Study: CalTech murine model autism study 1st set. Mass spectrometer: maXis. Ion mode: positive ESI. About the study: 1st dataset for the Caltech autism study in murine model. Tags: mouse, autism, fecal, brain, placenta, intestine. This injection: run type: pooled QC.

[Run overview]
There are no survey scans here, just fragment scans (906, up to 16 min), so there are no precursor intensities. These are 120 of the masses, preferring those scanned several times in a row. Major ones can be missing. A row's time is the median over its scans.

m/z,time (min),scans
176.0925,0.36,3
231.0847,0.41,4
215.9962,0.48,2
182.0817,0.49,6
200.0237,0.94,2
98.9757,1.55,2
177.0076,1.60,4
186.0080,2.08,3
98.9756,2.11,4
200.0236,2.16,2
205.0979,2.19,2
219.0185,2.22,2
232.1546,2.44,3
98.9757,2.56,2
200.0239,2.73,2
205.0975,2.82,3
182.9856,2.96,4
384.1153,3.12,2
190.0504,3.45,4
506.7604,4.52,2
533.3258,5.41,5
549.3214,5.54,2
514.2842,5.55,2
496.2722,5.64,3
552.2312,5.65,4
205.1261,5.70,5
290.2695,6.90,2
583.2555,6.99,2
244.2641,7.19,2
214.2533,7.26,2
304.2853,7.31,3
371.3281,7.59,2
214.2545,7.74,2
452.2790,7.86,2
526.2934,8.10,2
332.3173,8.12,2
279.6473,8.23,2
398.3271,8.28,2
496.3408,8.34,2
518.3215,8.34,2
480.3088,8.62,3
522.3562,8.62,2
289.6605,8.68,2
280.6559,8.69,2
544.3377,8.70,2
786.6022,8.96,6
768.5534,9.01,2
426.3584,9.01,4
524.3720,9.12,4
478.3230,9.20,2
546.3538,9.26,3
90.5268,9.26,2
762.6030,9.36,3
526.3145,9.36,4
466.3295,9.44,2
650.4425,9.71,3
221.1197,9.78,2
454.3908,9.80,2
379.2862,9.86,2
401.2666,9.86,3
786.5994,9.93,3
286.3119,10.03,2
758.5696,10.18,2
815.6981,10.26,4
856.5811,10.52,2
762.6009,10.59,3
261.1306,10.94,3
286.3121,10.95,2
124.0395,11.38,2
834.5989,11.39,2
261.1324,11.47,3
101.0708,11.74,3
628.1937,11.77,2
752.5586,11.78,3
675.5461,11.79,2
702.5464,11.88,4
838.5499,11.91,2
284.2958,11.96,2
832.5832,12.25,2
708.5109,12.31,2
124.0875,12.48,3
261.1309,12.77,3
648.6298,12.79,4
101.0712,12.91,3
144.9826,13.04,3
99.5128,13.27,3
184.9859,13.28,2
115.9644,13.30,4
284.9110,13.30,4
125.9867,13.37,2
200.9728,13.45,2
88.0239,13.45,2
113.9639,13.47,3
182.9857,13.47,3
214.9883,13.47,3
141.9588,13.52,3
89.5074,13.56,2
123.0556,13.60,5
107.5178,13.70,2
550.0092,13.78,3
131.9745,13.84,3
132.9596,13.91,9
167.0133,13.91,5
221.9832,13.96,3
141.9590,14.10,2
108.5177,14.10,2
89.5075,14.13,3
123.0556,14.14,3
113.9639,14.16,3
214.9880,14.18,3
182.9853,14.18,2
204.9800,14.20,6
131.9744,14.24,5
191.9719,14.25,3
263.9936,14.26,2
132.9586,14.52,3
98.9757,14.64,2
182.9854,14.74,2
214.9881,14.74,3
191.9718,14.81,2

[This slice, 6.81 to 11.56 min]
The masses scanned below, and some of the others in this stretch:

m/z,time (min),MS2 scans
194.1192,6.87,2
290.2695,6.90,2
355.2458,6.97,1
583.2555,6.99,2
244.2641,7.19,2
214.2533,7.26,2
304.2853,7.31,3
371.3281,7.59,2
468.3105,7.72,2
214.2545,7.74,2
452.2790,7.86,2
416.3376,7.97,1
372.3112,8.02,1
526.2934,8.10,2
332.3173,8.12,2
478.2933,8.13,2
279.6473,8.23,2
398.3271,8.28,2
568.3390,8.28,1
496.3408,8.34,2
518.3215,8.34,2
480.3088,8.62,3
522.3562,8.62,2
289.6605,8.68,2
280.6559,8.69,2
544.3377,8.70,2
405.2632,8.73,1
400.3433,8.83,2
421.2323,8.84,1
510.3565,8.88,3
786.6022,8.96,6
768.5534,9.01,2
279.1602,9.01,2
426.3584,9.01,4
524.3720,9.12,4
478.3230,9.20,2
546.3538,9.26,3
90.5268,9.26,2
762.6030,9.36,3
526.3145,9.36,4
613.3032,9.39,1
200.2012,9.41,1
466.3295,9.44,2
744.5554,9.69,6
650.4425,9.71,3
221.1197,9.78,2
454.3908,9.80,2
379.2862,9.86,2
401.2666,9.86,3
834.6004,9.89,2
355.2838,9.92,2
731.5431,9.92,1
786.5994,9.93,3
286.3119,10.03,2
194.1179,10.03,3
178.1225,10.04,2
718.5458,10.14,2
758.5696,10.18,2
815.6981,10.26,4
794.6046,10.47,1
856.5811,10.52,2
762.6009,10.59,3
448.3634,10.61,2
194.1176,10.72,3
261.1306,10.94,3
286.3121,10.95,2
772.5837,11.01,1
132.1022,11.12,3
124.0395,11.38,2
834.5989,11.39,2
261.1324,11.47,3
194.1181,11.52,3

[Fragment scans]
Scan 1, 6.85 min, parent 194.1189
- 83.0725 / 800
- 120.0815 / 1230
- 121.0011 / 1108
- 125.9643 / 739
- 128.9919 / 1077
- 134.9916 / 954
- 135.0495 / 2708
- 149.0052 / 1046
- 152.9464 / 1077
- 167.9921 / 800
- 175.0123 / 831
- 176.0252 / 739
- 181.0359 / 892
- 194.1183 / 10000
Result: Ion formula probably C11H16NO2+. This scan alone may not settle the call.

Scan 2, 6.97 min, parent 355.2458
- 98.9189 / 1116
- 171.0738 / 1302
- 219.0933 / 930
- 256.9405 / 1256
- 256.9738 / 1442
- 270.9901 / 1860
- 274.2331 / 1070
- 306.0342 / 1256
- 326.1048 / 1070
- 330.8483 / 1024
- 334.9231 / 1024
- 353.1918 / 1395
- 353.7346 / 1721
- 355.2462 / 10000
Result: Ion formula probably C18H36NaO5+. Another ion of the same compound would help confirm this. Some main peaks are unassigned, so the spectrum may be mixed.

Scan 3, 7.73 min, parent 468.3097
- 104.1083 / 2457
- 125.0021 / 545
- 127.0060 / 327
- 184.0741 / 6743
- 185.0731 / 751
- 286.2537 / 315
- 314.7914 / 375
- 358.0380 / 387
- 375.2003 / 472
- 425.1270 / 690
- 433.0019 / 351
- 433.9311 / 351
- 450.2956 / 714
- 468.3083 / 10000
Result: Composition C22H47NO7P+; not identified further. (p = 0.96). Class: Glycerophospholipids.
Fragment ions: 468.3083: C22H47NO7P+ (precursor); 450.2956: C22H45NO6P+ loss of H2O; 286.2537: C20H32N+

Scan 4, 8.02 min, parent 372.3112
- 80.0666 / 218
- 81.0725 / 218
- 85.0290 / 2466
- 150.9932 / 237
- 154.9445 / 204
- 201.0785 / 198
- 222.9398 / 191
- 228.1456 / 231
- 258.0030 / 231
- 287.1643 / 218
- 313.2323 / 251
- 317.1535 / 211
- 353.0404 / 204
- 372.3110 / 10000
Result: Composition C21H42NO4+; not identified further. (p = 0.96). Class: Fatty Acyls.
Fragment ions: 372.3110: C21H42NO4+ (precursor); 85.0290: C4H5O2+

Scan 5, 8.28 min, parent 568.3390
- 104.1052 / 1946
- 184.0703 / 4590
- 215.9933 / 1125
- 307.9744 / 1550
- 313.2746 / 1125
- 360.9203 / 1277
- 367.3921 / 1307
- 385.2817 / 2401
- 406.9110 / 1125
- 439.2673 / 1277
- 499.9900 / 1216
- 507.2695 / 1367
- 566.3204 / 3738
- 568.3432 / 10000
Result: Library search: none. No confident formula.

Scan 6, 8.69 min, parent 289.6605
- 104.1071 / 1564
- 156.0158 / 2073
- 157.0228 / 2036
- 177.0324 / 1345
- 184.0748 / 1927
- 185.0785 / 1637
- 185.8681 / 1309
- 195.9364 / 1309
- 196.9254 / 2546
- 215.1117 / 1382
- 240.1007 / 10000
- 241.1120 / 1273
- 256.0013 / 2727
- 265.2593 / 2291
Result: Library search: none. No confident formula.

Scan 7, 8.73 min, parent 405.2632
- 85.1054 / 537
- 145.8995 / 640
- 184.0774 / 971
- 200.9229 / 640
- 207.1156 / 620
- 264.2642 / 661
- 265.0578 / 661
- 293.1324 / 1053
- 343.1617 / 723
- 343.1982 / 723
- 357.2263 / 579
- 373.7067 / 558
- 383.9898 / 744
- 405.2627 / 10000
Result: Ion formula probably C24H37O5+.

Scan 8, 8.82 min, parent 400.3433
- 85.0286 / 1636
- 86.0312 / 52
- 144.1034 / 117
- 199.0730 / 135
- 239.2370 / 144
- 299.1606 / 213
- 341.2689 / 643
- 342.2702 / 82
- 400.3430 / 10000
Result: Composition C23H46NO4+; not identified further. (p = 1.00). Class: Fatty Acyls.
Fragment ions: 400.3430: C23H46NO4+ (precursor); 341.2689: C20H37O4+ loss of C3H9N; 239.2370: C16H31O+; 85.0286: C4H5O2+

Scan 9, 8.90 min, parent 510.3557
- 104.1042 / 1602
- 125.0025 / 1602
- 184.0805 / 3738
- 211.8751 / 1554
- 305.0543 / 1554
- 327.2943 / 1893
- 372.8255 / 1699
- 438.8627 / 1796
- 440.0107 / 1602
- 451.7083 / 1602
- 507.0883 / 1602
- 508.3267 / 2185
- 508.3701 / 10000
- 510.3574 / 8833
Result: Ion formula probably C25H53NO7P+. Some main peaks are unassigned, so the spectrum may be mixed.

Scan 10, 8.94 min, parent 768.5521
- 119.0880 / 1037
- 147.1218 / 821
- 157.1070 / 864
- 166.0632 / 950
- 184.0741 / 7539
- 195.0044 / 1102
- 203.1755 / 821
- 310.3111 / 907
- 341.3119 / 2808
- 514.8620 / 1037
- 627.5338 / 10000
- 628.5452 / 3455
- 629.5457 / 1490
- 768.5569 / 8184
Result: Composition C43H79NO8P+; not identified further. (p = 0.98). Class: Glycerophospholipids.
Fragment ions: 768.5569: C43H79NO8P+ (precursor); 627.5338: C41H71O4+; 310.3111: C20H40NO+; 195.0044: C5H8O6P+; 166.0632: C5H13NO3P+

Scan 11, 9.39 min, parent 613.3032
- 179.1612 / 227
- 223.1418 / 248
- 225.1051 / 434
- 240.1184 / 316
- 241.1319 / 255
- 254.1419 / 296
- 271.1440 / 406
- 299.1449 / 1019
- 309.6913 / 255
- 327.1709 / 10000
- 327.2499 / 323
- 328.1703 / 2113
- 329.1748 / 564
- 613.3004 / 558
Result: Ion formula probably C35H41N4O6+. (p = 0.83). Class: Tetrapyrroles and derivatives.
Fragment ions: 613.3004: C35H41N4O6+ (precursor); 328.1703: C23H22NO+; 299.1449: C13H21N3O5+•; 271.1440: C16H19N2O2+

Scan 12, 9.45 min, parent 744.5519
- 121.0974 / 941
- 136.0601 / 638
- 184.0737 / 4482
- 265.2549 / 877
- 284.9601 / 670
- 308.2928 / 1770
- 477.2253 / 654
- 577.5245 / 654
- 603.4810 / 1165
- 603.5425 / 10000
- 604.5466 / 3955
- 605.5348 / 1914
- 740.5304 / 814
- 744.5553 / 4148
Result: Ion formula probably C41H79NO8P+.
Fragment ions: 603.5425: C36H76O4P+; 308.2928: C20H38NO+; 136.0601: C4H10NO4+

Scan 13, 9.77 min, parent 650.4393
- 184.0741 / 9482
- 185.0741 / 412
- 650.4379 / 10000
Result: Likely the lipid PC 25:1;O (C33H64NO9P, [M+H]+). (p = 0.74)

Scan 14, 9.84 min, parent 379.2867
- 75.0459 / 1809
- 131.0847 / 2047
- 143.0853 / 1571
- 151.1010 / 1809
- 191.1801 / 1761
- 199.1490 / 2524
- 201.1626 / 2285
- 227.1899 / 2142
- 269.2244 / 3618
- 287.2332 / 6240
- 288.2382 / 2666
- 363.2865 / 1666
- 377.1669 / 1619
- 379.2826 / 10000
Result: Composition C23H39O4+; not identified further. This scan alone may not settle the call.

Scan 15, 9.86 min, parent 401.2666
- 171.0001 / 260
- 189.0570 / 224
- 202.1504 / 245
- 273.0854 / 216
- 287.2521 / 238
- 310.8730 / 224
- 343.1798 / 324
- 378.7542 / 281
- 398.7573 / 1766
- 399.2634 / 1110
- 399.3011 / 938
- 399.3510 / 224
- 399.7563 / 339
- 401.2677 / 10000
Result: Ion formula probably C23H38NaO4+. Another ion of the same compound would help confirm this.

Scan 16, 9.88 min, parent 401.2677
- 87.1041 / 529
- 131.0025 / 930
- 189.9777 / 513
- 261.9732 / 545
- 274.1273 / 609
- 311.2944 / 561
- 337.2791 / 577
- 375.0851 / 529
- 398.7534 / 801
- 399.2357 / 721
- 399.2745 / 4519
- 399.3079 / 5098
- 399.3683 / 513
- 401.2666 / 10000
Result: Ion formula probably C23H38NaO4+. Another ion of the same compound would help confirm this.

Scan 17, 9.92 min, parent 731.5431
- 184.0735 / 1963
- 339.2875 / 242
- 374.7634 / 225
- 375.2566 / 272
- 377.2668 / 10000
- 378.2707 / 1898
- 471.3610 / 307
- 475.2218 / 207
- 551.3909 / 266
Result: Composition C42H76NaO8+; not identified further. (p = 0.94)

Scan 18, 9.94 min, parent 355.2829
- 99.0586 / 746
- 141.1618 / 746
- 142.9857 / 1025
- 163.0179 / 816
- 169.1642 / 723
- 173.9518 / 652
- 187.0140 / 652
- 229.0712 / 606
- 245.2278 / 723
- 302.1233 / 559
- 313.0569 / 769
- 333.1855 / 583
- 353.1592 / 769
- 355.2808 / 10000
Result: Ion formula probably C21H39O4+.

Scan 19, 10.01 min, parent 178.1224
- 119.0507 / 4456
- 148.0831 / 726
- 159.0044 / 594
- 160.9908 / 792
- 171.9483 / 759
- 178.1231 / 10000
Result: Composition C11H16NO+; not identified further. This scan alone may not settle the call.

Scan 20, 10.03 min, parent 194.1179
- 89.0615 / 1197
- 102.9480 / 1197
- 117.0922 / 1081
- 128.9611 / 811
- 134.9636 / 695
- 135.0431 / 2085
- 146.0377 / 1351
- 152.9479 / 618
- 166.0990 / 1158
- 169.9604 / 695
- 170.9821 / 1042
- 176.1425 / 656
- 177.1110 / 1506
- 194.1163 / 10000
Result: Ion formula probably C11H16NO2+.

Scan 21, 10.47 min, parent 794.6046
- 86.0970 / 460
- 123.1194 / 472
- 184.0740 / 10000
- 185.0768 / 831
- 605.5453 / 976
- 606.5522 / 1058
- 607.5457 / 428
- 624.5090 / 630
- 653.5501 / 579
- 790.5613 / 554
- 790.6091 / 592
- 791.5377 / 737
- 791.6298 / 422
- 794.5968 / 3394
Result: Level 3: PC O-38:5 | C46H84NO7P | [M+H]+. Sum composition; the individual chains are not resolved.
Fragment ions: 794.5968: C46H85NO7P+ (precursor); 624.5090: C37H71NO4P+; 607.5457: C42H71O2+; 606.5522: C35H77NO4P+; 605.5453: C39H73O4+; 86.0970: C5H12N+

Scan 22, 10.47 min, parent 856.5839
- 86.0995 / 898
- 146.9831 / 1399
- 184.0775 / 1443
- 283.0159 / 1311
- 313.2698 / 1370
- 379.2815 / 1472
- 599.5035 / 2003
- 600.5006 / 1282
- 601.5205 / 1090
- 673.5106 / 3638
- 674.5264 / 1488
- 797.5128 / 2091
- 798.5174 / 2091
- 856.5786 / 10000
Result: Ion formula probably C48H84NNaO8P+. (p = 0.58). Class: Glycerophospholipids.
Fragment ions: 856.5786: C48H84NNaO8P+ (precursor); 798.5174: C45H76NaO8P+•; 599.5035: C39H67O4+; 146.9831: C4H4O4P+

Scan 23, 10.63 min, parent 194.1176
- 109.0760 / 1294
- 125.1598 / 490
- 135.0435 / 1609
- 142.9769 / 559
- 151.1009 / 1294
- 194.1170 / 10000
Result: Ion formula probably C11H16NO2+.

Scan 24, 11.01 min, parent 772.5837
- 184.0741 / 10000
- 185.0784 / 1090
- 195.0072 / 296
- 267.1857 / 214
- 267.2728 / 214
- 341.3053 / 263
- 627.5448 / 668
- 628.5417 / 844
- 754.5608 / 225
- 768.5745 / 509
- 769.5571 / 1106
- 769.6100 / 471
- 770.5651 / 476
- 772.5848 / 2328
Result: Composition C43H83NO8P+; not identified further. (p = 1.00). Class: Glycerophospholipids.
Fragment ions: 772.5848: C43H83NO8P+ (precursor); 628.5417: C37H75NO4P+; 627.5448: C38H76O4P+

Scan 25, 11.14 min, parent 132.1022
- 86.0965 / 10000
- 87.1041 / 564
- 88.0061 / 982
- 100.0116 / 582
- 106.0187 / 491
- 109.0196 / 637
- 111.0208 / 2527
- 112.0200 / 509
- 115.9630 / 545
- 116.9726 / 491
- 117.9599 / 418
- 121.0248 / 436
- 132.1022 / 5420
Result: Tentatively Leucine, CC(C)CC(N)C(=O)O or a related isomer (C6H13NO2, [M+H]+). (p = 0.57). Class: Carboxylic acids and derivatives. This scan alone may not settle the call.
Fragment ions: 132.1022: C6H14NO2+ (precursor); 86.0965: C5H12N+ loss of CH2O2

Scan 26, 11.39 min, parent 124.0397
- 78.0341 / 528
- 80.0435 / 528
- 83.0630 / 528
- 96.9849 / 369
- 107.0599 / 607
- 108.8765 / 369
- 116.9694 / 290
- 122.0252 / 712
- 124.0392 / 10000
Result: Composition C6H6NO2+; not identified further. This scan alone may not settle the call.

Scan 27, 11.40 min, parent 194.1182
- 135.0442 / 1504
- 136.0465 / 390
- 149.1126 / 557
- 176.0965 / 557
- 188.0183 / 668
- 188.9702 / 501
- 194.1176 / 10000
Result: Composition C11H16NO2+; not identified further. This scan alone may not settle the call.

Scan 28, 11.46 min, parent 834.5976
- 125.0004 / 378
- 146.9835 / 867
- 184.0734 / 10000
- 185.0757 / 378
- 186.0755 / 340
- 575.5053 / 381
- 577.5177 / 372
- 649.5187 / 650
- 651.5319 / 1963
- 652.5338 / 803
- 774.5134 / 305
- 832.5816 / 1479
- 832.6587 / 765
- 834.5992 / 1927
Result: Likely formula C48H84NO8P ([M+H]+, ion C48H85NO8P+). (p = 0.97). Class: Glycerophospholipids.
Fragment ions: 834.5992: C48H85NO8P+ (precursor); 184.0734: C5H15NO4P+; 146.9835: C4H4O4P+

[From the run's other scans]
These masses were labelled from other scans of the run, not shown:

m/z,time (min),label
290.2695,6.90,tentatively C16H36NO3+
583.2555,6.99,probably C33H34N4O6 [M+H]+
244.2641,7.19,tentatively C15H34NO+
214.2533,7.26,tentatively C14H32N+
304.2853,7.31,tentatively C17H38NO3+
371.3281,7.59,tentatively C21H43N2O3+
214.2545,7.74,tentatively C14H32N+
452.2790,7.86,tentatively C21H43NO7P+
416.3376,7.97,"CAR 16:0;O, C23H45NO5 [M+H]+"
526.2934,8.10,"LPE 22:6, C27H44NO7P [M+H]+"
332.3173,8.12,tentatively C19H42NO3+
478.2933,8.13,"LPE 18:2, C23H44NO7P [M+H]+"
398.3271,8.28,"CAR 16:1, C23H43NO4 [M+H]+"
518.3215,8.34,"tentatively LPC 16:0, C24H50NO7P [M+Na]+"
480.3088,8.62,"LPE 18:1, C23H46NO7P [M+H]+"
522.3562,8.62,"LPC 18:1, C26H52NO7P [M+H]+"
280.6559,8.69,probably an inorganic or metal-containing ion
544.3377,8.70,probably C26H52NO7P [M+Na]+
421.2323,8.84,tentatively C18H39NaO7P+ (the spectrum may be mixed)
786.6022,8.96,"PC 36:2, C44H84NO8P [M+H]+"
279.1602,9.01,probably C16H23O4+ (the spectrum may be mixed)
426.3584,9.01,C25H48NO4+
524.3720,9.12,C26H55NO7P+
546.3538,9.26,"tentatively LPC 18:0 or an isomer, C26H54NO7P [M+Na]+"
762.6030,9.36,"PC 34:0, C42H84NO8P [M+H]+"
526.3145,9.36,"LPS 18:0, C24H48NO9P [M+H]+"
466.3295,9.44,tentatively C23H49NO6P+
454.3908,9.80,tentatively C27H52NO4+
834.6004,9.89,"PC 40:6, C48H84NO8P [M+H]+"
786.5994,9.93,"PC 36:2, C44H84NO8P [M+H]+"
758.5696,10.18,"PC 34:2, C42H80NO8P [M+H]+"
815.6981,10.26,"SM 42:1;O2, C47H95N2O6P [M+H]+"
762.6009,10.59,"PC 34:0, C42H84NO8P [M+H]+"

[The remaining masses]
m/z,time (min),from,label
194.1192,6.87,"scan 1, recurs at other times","tentatively C11H16NO2+ (perhaps background, or a peak's tail)"
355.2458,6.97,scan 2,tentatively C18H36NaO5+ (the spectrum may be mixed)
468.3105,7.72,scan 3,C22H47NO7P+
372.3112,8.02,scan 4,C21H42NO4+
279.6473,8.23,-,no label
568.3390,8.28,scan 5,no label
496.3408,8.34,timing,probably [M+H]+ of the molecule that gives 518.3215 (tentatively LPC 16:0)
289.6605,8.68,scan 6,no label
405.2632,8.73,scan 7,tentatively C24H37O5+
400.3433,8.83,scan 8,C23H46NO4+
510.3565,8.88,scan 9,tentatively C25H53NO7P+ (the spectrum may be mixed)
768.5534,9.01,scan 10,C43H79NO8P+
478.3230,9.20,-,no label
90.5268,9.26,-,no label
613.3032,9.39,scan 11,tentatively C35H41N4O6+
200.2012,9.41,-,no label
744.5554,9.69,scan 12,tentatively C41H79NO8P+
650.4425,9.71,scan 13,"likely PC 25:1;O, C33H64NO9P [M+H]+"
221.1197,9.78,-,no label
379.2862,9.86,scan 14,probably C23H39O4+
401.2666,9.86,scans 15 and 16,tentatively C23H38NaO4+
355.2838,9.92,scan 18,tentatively C21H39O4+
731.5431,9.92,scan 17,C42H76NaO8+
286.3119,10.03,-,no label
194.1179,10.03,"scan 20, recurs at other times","tentatively C11H16NO2+ (perhaps background, or a peak's tail)"
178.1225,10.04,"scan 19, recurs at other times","probably C11H16NO+ (perhaps background, or a peak's tail)"
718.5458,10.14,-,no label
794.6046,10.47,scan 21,"PC O-38:5, C46H84NO7P [M+H]+"
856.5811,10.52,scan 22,tentatively C48H84NNaO8P+
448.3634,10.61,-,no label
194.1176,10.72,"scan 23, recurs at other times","tentatively C11H16NO2+ (perhaps background, or a peak's tail)"
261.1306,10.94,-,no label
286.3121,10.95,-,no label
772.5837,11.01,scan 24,C43H83NO8P+
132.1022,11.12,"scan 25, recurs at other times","tentatively Leucine or an isomer, C6H13NO2 [M+H]+ (perhaps background, or a peak's tail)"
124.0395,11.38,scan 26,probably C6H6NO2+
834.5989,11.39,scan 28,probably C48H84NO8P [M+H]+
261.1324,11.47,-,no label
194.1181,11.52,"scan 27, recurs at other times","probably C11H16NO2+ (perhaps background, or a peak's tail)"

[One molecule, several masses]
- At 8.34 min, 2 masses probably come from one molecule, tentatively LPC 16:0 (C24H50NO7P): 518.3215 [M+Na]+ and 496.3408 [M+H]+.